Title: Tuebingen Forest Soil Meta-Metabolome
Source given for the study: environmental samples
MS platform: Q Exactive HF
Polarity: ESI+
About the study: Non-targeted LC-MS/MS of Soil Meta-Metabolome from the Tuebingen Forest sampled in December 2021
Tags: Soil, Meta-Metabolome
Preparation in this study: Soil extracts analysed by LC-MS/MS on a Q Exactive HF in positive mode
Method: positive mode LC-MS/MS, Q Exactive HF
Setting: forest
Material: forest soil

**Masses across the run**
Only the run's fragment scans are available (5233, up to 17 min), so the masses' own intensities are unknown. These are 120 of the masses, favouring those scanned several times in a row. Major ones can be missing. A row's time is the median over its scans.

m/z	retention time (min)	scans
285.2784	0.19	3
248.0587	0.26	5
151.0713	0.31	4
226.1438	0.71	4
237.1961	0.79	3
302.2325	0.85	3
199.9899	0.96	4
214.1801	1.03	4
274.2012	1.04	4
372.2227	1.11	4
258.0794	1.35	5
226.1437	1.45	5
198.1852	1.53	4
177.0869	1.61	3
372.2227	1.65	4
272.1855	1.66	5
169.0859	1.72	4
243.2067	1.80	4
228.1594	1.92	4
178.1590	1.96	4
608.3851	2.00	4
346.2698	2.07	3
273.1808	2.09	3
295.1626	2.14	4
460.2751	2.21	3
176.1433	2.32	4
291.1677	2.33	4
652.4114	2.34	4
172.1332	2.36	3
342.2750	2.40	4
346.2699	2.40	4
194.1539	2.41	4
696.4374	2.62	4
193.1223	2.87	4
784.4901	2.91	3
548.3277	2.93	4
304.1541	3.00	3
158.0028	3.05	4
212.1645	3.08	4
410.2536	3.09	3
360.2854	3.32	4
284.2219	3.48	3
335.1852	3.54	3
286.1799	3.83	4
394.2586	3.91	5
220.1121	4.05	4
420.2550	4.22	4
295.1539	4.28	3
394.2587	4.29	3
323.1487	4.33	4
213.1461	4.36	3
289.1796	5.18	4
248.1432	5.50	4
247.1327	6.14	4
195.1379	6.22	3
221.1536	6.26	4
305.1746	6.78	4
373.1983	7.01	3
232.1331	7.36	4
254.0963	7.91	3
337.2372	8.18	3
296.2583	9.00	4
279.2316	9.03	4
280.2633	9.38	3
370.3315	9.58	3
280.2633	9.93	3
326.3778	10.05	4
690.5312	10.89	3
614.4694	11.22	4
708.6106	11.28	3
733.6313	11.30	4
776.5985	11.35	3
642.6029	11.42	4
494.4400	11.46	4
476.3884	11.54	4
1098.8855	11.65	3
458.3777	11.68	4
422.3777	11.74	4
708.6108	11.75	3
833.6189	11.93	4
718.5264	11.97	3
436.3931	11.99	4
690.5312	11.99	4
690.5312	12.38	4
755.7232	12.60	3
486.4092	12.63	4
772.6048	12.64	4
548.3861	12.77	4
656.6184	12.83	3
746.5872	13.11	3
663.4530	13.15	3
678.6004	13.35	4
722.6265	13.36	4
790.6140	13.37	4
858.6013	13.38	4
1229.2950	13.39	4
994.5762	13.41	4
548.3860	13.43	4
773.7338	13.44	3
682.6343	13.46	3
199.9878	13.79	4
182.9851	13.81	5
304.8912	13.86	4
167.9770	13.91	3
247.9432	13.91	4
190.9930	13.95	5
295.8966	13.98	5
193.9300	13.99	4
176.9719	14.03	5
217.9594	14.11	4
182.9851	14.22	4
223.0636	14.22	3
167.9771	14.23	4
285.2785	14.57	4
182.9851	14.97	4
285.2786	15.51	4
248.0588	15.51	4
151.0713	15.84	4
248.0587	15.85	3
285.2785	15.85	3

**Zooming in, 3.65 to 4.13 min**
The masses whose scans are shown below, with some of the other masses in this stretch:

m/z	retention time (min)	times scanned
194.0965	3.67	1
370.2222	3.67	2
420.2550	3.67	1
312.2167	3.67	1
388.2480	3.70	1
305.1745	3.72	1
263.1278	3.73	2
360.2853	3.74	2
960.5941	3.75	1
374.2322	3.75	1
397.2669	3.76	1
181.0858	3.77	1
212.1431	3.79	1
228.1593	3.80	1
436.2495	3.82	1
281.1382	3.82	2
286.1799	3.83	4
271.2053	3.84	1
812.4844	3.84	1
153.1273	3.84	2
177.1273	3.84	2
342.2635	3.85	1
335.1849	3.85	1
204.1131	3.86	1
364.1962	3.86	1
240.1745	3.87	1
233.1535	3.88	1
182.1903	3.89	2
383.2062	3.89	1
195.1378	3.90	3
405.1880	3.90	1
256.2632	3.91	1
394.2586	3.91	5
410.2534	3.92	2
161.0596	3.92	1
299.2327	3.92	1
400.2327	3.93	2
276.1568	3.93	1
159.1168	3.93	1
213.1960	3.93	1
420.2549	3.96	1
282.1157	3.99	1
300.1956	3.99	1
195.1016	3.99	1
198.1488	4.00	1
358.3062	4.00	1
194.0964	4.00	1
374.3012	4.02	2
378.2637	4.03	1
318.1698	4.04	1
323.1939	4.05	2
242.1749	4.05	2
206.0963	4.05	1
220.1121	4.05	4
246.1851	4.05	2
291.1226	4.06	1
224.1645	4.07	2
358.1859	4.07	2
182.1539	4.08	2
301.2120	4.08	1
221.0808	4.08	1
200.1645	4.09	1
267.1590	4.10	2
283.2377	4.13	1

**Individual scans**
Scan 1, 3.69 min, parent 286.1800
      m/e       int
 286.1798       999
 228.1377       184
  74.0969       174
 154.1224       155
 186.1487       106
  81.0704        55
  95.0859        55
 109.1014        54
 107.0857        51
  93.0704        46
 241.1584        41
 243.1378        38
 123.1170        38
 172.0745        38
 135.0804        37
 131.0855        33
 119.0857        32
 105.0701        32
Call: The ion is C18H24NO2+. Confidence 0.90.
Peak assignments: 74.0969: C4H12N+ | 81.0704: C6H9+ | 93.0704: C7H9+ | 95.0859: C7H11+ | 105.0701: C8H9+ | 107.0857: C8H11+ | 109.1014: C8H13+ | 119.0857: C9H11+ | 123.1170: C9H15+ | 135.0804: C9H11O+ | 154.1224: C9H16NO+ | 186.1487: C10H20NO2+ | 228.1377: C15H18NO+ | 241.1584: C17H21O+ | 243.1378: C16H19O2+ | 286.1798: C18H24NO2+ (precursor)

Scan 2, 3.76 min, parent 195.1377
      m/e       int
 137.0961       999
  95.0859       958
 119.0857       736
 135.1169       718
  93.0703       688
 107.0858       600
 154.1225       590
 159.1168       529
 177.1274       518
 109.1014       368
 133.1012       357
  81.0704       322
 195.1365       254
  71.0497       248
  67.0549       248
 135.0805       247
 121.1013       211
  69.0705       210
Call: The ion is C12H19O2+. Possibly formed in the source. Confidence 1.00.
Peak assignments: 67.0549: C5H7+ | 69.0705: C5H9+ | 71.0497: C4H7O+ | 81.0704: C6H9+ | 93.0703: C7H9+ | 95.0859: C7H11+ | 107.0858: C8H11+ | 109.1014: C8H13+ | 119.0857: C9H11+ | 135.0805: C9H11O+ | 135.1169: C10H15+ | 137.0961: C9H13O+ | 177.1274: C12H17O+ | 195.1365: C12H19O2+ (precursor)

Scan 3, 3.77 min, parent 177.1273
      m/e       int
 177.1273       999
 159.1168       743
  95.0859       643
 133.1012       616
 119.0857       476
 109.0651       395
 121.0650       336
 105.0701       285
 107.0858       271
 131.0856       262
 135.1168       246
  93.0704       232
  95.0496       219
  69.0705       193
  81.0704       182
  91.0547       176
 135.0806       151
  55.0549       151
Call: The ion is C12H17O+. Confidence 1.00.
Peak assignments: 55.0549: C4H7+ | 69.0705: C5H9+ | 81.0704: C6H9+ | 91.0547: C7H7+ | 93.0704: C7H9+ | 95.0496: C6H7O+ | 95.0859: C7H11+ | 105.0701: C8H9+ | 107.0858: C8H11+ | 109.0651: C7H9O+ | 119.0857: C9H11+ | 121.0650: C8H9O+ | 135.0806: C9H11O+ | 135.1168: C10H15+ | 177.1273: C12H17O+ (precursor)

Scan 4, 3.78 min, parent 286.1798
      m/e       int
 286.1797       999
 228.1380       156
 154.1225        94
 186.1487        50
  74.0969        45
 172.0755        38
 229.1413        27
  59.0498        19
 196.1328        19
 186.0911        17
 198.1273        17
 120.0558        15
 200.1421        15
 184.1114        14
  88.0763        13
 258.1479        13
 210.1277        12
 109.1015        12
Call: Best ion formula, uncertain: C18H24NO2+. Confidence 0.79.
Peak assignments: 59.0498: C3H7O+ | 74.0969: C4H12N+ | 88.0763: C4H10NO+ | 109.1015: C8H13+ | 154.1225: C9H16NO+ | 172.0755: C11H10NO+ | 184.1114: C13H14N+ | 186.0911: C12H12NO+ | 186.1487: C10H20NO2+ | 196.1328: C11H18NO2+ | 198.1273: C14H16N+ | 210.1277: C15H16N+ | 228.1380: C15H18NO+ | 286.1797: C18H24NO2+ (precursor)

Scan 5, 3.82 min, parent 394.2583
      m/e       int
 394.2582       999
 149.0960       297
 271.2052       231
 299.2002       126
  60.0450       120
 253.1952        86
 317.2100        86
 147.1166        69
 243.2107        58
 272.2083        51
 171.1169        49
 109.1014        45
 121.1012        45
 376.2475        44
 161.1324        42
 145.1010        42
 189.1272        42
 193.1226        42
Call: The ion is C22H36NO5+. Confidence 1.00.
Peak assignments: 60.0450: C2H6NO+ | 109.1014: C8H13+ | 149.0960: C10H13O+ | 161.1324: C12H17+ | 171.1169: C13H15+ | 189.1272: C13H17O+ | 193.1226: C12H17O2+ | 243.2107: C18H27+ | 253.1952: C19H25+ | 271.2052: C19H27O+ | 299.2002: C20H27O2+ | 394.2582: C22H36NO5+ (precursor)

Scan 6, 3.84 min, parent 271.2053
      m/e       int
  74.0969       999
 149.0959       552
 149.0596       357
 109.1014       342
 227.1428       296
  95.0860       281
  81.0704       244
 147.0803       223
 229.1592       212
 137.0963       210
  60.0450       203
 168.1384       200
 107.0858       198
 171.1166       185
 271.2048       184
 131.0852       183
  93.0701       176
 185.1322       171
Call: Best ion formula, uncertain: C19H27O+. Confidence 0.67.
Peak assignments: 81.0704: C6H9+ | 93.0701: C7H9+ | 95.0860: C7H11+ | 107.0858: C8H11+ | 109.1014: C8H13+ | 137.0963: C9H13O+ | 147.0803: C10H11O+ | 149.0959: C10H13O+ | 171.1166: C13H15+ | 185.1322: C14H17+ | 227.1428: C16H19O+ | 229.1592: C16H21O+ | 271.2048: C19H27O+ (precursor)

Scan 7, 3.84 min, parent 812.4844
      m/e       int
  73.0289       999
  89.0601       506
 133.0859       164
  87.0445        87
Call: Ion C35H74NO19+, likely [M+NH4]+ of C35H70O19; structure open. Confidence 0.75.
Peak assignments: 73.0289: C3H5O2+ | 87.0445: C4H7O2+ | 89.0601: C4H9O2+
Candidates for C35H70O19 [M+NH4]+, with the chance of each: O=COCCOCCOCCOCCOCCOCCOCCOCCOCCOCCOCCOCCOCCOCCOCCOCCOCCO (in silico) 0.13 | COC(=O)COCCOCCOCCOCCOCCOCCOCCOCCOCCOCCOCCOCCOCCOCCOCCOCCO 0.09 | O=C(O)CCOCCOCCOCCOCCOCCOCCOCCOCCOCCOCCOCCOCCOCCOCCOCCOCCO 0.07 | none of these 0.71

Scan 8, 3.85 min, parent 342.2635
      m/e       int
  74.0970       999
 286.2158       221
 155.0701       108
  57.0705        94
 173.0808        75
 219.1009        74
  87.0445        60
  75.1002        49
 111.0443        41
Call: The ion is C19H36NO4+. Confidence 0.93.
Peak assignments: 57.0705: C4H9+ | 87.0445: C4H7O2+ | 111.0443: C6H7O2+ | 155.0701: C8H11O3+ | 173.0808: C8H13O4+

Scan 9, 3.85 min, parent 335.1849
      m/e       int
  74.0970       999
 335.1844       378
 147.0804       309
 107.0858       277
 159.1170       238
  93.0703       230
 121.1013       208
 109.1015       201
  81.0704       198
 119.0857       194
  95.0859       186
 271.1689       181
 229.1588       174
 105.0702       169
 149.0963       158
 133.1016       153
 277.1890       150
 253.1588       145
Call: The ion is C19H27O5+. Confidence 1.00.
Peak assignments: 81.0704: C6H9+ | 93.0703: C7H9+ | 95.0859: C7H11+ | 105.0702: C8H9+ | 107.0858: C8H11+ | 109.1015: C8H13+ | 119.0857: C9H11+ | 147.0804: C10H11O+ | 149.0963: C10H13O+ | 229.1588: C16H21O+ | 253.1588: C18H21O+ | 271.1689: C18H23O2+ | 335.1844: C19H27O5+ (precursor)

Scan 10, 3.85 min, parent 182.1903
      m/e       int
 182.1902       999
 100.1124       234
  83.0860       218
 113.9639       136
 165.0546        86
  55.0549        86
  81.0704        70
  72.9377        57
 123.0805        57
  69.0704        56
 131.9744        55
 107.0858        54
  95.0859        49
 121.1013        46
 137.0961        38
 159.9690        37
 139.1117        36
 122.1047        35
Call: The ion is C12H24N+. Confidence 1.00.
Peak assignments: 55.0549: C4H7+ | 69.0704: C5H9+ | 81.0704: C6H9+ | 83.0860: C6H11+ | 95.0859: C7H11+ | 100.1124: C6H14N+ | 182.1902: C12H24N+ (precursor)

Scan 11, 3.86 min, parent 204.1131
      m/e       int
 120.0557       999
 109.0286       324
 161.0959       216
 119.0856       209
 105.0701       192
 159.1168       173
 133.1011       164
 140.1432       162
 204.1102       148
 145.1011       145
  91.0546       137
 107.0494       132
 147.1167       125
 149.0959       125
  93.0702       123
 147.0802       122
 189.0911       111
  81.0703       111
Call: Ion C11H14N3O+, likely [M+H]+ of C11H13N3O; structure open. Confidence 0.91.
Peak assignments: 81.0703: C6H9+ | 91.0546: C7H7+ | 93.0702: C7H9+ | 105.0701: C8H9+ | 107.0494: C7H7O+ | 119.0856: C9H11+ | 120.0557: C6H6N3+ | 147.0802: C10H11O+ | 149.0959: C10H13O+

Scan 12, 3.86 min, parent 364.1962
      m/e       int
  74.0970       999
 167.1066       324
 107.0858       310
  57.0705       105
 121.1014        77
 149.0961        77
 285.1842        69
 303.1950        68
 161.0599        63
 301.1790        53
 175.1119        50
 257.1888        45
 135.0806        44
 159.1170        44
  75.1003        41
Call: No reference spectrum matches. Tentative formulas, best first: C16H30NO8+, score 0.77. Under C16H30NO8+: fragments: 175.1119 C12H15O+, 167.1066 C10H15O2+, 161.0599 C10H9O2+, 149.0961 C10H13O+, 135.0806 C9H11O+, 107.0858 C8H11+, 57.0705 C4H9+.

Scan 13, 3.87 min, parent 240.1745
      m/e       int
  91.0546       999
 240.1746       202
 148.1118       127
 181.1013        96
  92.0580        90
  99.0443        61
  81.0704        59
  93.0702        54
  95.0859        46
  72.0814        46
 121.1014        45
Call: Ion C17H22N+, likely [M+H]+ of C17H21N; structure open. Confidence 0.84.
Peak assignments: 72.0814: C4H10N+ | 81.0704: C6H9+ | 91.0546: C7H7+ | 93.0702: C7H9+ | 95.0859: C7H11+ | 148.1118: C10H14N+ | 181.1013: C14H13+ | 240.1746: C17H22N+ (precursor)
Candidates, with the chance of each: N,N-dibenzylpropan-1-amine, CCCN(Cc1ccccc1)Cc1ccccc1 as [M+H]+ 0.26 | dibenzyl-ethyl-methylazanium, CC[N+](C)(Cc1ccccc1)Cc1ccccc1 as [M]+ 0.07 | N,N-dibenzylpropan-2-amine, CC(C)N(Cc1ccccc1)Cc1ccccc1 as [M+H]+ 0.04 | none of these 0.63

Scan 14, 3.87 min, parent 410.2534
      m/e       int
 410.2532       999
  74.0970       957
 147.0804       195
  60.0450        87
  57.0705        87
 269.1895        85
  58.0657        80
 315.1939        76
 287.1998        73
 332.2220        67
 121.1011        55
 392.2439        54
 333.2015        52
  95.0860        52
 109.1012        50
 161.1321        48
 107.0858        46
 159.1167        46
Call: The ion is C22H36NO6+. Confidence 0.99.
Peak assignments: 57.0705: C4H9+ | 58.0657: C3H8N+ | 60.0450: C2H6NO+ | 74.0970: C4H12N+ | 95.0860: C7H11+ | 107.0858: C8H11+ | 109.1012: C8H13+ | 147.0804: C10H11O+ | 161.1321: C12H17+ | 269.1895: C19H25O+ | 332.2220: C20H30NO3+ | 392.2439: C22H34NO5+ | 410.2532: C22H36NO6+ (precursor)

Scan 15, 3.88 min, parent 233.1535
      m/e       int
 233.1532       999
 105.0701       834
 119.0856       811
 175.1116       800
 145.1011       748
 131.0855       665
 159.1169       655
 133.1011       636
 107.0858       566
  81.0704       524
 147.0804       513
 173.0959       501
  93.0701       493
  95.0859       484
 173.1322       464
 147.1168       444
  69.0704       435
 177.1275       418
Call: The ion is C15H21O2+. Confidence 1.00.
Peak assignments: 69.0704: C5H9+ | 81.0704: C6H9+ | 93.0701: C7H9+ | 95.0859: C7H11+ | 105.0701: C8H9+ | 107.0858: C8H11+ | 119.0856: C9H11+ | 147.0804: C10H11O+ | 173.0959: C12H13O+ | 173.1322: C13H17+ | 175.1116: C12H15O+ | 177.1275: C12H17O+ | 233.1532: C15H21O2+ (precursor)

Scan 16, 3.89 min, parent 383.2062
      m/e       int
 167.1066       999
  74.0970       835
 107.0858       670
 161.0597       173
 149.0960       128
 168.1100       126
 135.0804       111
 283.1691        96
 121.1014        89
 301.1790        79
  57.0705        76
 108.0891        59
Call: Best ion formula, uncertain: C20H31O7+. Another ion of the same compound would help confirm this. Confidence 0.85.
Peak assignments: 57.0705: C4H9+ | 107.0858: C8H11+ | 135.0804: C9H11O+ | 149.0960: C10H13O+ | 161.0597: C10H9O2+ | 167.1066: C10H15O2+ | 283.1691: C19H23O2+

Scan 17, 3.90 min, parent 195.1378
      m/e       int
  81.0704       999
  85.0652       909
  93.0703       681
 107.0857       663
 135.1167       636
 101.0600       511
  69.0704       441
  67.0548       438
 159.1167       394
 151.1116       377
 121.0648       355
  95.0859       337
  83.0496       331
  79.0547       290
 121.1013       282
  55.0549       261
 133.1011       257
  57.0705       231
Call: The ion is C12H19O2+. Confidence 1.00.
Peak assignments: 55.0549: C4H7+ | 57.0705: C4H9+ | 67.0548: C5H7+ | 69.0704: C5H9+ | 79.0547: C6H7+ | 81.0704: C6H9+ | 83.0496: C5H7O+ | 85.0652: C5H9O+ | 93.0703: C7H9+ | 95.0859: C7H11+ | 101.0600: C5H9O2+ | 107.0857: C8H11+ | 121.0648: C8H9O+ | 135.1167: C10H15+ | 151.1116: C10H15O+

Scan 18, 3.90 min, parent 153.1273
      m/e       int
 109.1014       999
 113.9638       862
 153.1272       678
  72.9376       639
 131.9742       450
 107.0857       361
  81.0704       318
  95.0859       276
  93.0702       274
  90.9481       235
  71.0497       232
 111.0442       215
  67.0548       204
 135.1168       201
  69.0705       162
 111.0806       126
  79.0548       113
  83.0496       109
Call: The ion is C10H17O+. Confidence 1.00.
Peak assignments: 67.0548: C5H7+ | 69.0705: C5H9+ | 71.0497: C4H7O+ | 79.0548: C6H7+ | 81.0704: C6H9+ | 83.0496: C5H7O+ | 93.0702: C7H9+ | 95.0859: C7H11+ | 107.0857: C8H11+ | 109.1014: C8H13+ | 111.0806: C7H11O+ | 135.1168: C10H15+ | 153.1272: C10H17O+ (precursor)
Candidates for C10H16O [M+H]+, with the chance of each: 1,5-dimethylbicyclo[3.2.1]octan-3-one, CC12CCC(C)(CC(=O)C1)C2 0.08 | 1,4,4-trimethylbicyclo[3.2.0]heptan-6-one, CC1(C)CCC2(C)CC(=O)C12 0.07 | Isopulegone, C=C(C)C1CCC(C)CC1=O 0.06 | 7a-methyl-3,3a,4,5,6,7-hexahydro-1H-inden-2-one, CC12CCCCC1CC(=O)C2 0.05 | none of these 0.74

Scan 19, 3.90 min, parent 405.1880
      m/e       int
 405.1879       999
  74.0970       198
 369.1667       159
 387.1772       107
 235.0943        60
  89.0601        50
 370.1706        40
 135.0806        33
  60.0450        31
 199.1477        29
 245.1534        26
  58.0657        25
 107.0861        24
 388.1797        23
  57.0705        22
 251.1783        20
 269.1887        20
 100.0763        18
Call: Best ion formula, uncertain: C20H30NaO7+.

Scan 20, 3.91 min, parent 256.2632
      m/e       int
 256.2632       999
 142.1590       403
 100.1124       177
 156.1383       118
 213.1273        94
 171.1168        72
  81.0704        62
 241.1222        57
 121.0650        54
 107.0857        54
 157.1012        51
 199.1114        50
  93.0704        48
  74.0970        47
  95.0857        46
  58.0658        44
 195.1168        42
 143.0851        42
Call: Ion C16H34NO+, likely [M+H]+ of C16H33NO; structure open. Confidence 0.81.
Peak assignments: 58.0658: C3H8N+ | 74.0970: C4H12N+ | 81.0704: C6H9+ | 93.0704: C7H9+ | 95.0857: C7H11+ | 100.1124: C6H14N+ | 107.0857: C8H11+ | 142.1590: C9H20N+ | 156.1383: C9H18NO+ | 256.2632: C16H34NO+ (precursor)

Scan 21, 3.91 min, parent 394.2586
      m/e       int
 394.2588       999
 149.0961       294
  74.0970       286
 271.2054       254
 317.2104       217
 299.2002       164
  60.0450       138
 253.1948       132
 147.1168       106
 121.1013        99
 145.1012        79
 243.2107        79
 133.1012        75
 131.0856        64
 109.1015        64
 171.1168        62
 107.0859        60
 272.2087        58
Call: The ion is C22H36NO5+. Confidence 1.00.
Peak assignments: 60.0450: C2H6NO+ | 74.0970: C4H12N+ | 107.0859: C8H11+ | 109.1015: C8H13+ | 149.0961: C10H13O+ | 171.1168: C13H15+ | 243.2107: C18H27+ | 253.1948: C19H25+ | 271.2054: C19H27O+ | 299.2002: C20H27O2+ | 394.2588: C22H36NO5+ (precursor)

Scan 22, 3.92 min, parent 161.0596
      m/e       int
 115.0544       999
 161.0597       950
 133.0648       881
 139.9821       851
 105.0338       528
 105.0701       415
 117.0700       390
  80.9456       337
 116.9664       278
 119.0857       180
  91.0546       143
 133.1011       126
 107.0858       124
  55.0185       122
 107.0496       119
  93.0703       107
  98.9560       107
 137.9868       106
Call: Ion C10H9O2+, likely [M+H]+ of C10H8O2; structure open. Confidence 0.78.
Peak assignments: 55.0185: C3H3O+ | 91.0546: C7H7+ | 105.0338: C7H5O+ | 105.0701: C8H9+ | 107.0496: C7H7O+ | 115.0544: C9H7+ | 117.0700: C9H9+ | 133.0648: C9H9O+ | 161.0597: C10H9O2+ (precursor)
Candidates for C10H8O2 [M+H]+, with the chance of each: 6-Methylcoumarin, Cc1ccc2oc(=O)ccc2c1 0.25 | none of these 0.75

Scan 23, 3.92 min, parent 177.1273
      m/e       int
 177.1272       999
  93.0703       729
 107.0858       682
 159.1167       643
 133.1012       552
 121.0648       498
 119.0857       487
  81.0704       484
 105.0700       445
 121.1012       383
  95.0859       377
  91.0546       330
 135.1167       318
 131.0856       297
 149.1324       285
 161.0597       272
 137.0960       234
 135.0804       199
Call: The ion is C12H17O+. Confidence 1.00.
Peak assignments: 81.0704: C6H9+ | 91.0546: C7H7+ | 93.0703: C7H9+ | 95.0859: C7H11+ | 105.0700: C8H9+ | 107.0858: C8H11+ | 119.0857: C9H11+ | 121.0648: C8H9O+ | 135.0804: C9H11O+ | 135.1167: C10H15+ | 137.0960: C9H13O+ | 149.1324: C11H17+ | 177.1272: C12H17O+ (precursor)

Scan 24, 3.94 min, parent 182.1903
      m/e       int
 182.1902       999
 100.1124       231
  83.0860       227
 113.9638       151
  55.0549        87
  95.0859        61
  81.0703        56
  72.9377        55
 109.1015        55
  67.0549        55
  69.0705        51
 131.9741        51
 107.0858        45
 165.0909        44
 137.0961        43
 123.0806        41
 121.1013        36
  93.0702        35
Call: The ion is C12H24N+. Confidence 0.99.
Peak assignments: 55.0549: C4H7+ | 67.0549: C5H7+ | 69.0705: C5H9+ | 81.0703: C6H9+ | 83.0860: C6H11+ | 93.0702: C7H9+ | 95.0859: C7H11+ | 100.1124: C6H14N+ | 109.1015: C8H13+ | 182.1902: C12H24N+ (precursor)

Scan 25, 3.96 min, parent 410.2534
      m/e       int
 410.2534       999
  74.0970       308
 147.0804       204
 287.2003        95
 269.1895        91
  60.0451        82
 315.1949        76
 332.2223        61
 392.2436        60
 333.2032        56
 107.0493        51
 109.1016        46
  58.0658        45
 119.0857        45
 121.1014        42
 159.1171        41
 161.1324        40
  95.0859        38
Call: The ion is C22H36NO6+. Confidence 0.99.
Peak assignments: 58.0658: C3H8N+ | 60.0451: C2H6NO+ | 74.0970: C4H12N+ | 95.0859: C7H11+ | 107.0493: C7H7O+ | 109.1016: C8H13+ | 119.0857: C9H11+ | 147.0804: C10H11O+ | 161.1324: C12H17+ | 269.1895: C19H25O+ | 287.2003: C19H27O2+ | 332.2223: C20H30NO3+ | 392.2436: C22H34NO5+ | 410.2534: C22H36NO6+ (precursor)

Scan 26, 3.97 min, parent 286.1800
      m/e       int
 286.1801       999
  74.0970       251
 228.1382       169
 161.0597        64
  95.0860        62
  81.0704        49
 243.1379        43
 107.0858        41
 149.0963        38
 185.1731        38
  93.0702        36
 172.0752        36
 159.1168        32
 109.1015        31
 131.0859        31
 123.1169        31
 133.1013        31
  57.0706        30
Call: The ion is C18H24NO2+. Confidence 0.90.
Peak assignments: 57.0706: C4H9+ | 74.0970: C4H12N+ | 81.0704: C6H9+ | 93.0702: C7H9+ | 95.0860: C7H11+ | 107.0858: C8H11+ | 109.1015: C8H13+ | 123.1169: C9H15+ | 149.0963: C10H13O+ | 161.0597: C10H9O2+ | 172.0752: C11H10NO+ | 228.1382: C15H18NO+ | 243.1379: C16H19O2+ | 286.1801: C18H24NO2+ (precursor)

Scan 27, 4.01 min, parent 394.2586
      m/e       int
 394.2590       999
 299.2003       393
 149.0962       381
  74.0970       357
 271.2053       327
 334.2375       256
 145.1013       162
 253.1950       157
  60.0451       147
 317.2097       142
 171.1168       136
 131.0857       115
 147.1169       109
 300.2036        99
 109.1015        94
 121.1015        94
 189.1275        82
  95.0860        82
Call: The ion is C22H36NO5+. Confidence 1.00. Likely class: Prenol lipids.
Peak assignments: 60.0451: C2H6NO+ | 74.0970: C4H12N+ | 95.0860: C7H11+ | 109.1015: C8H13+ | 149.0962: C10H13O+ | 171.1168: C13H15+ | 189.1275: C13H17O+ | 253.1950: C19H25+ | 271.2053: C19H27O+ | 299.2003: C20H27O2+ | 334.2375: C20H32NO3+ | 394.2590: C22H36NO5+ (precursor)

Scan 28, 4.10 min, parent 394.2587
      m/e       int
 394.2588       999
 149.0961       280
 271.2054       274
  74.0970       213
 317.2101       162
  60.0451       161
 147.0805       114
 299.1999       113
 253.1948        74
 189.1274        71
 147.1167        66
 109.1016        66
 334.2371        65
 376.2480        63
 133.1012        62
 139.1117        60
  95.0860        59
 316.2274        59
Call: The ion is C22H36NO5+. Confidence 1.00. Likely class: Prenol lipids.
Peak assignments: 60.0451: C2H6NO+ | 74.0970: C4H12N+ | 95.0860: C7H11+ | 109.1016: C8H13+ | 139.1117: C9H15O+ | 147.0805: C10H11O+ | 149.0961: C10H13O+ | 189.1274: C13H17O+ | 253.1948: C19H25+ | 271.2054: C19H27O+ | 316.2274: C20H30NO2+ | 376.2480: C22H34NO4+ | 394.2588: C22H36NO5+ (precursor)

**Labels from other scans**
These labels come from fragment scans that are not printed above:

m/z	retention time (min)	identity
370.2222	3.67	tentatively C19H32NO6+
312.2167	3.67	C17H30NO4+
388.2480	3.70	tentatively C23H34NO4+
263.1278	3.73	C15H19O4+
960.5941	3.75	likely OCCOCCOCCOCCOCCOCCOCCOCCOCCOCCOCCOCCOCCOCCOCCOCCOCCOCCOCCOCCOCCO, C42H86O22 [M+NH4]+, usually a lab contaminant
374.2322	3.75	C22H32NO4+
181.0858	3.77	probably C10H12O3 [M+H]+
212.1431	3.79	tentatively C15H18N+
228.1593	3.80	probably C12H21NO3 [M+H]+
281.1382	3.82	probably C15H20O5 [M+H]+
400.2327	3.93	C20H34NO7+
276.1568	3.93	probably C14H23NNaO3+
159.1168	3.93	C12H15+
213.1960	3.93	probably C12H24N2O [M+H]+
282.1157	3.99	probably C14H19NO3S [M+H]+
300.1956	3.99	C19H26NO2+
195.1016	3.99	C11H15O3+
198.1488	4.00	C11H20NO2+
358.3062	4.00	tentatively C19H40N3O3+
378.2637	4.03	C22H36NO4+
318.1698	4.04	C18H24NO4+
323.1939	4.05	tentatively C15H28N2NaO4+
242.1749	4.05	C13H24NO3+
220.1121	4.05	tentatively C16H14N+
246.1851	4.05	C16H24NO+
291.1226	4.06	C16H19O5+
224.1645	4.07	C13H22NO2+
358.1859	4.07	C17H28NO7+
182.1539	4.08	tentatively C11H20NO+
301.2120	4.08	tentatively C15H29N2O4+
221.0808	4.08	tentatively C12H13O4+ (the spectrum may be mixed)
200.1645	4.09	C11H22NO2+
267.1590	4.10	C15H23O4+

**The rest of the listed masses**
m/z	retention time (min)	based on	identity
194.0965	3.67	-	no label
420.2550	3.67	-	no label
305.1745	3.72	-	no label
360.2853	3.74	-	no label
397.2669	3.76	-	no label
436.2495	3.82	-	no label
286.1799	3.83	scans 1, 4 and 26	C18H24NO2+
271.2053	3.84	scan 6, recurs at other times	tentatively C19H27O+ (perhaps background, or a peak's tail)
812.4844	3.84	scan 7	probably C35H70O19 [M+NH4]+
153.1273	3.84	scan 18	C10H17O+
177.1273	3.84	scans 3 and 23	C12H17O+
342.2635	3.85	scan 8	C19H36NO4+
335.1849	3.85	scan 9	C19H27O5+
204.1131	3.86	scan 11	probably C11H13N3O [M+H]+
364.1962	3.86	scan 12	no label
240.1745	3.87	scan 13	probably C17H21N [M+H]+
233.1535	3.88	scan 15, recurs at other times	C15H21O2+ (perhaps background, or a peak's tail)
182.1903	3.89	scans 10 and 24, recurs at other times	C12H24N+ (perhaps background, or a peak's tail)
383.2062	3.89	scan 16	tentatively C20H31O7+
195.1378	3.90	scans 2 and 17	C12H19O2+
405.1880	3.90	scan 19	tentatively C20H30NaO7+
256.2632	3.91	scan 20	probably C16H33NO [M+H]+
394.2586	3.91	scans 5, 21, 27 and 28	C22H36NO5+
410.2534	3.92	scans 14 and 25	C22H36NO6+
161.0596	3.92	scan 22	probably C10H8O2 [M+H]+
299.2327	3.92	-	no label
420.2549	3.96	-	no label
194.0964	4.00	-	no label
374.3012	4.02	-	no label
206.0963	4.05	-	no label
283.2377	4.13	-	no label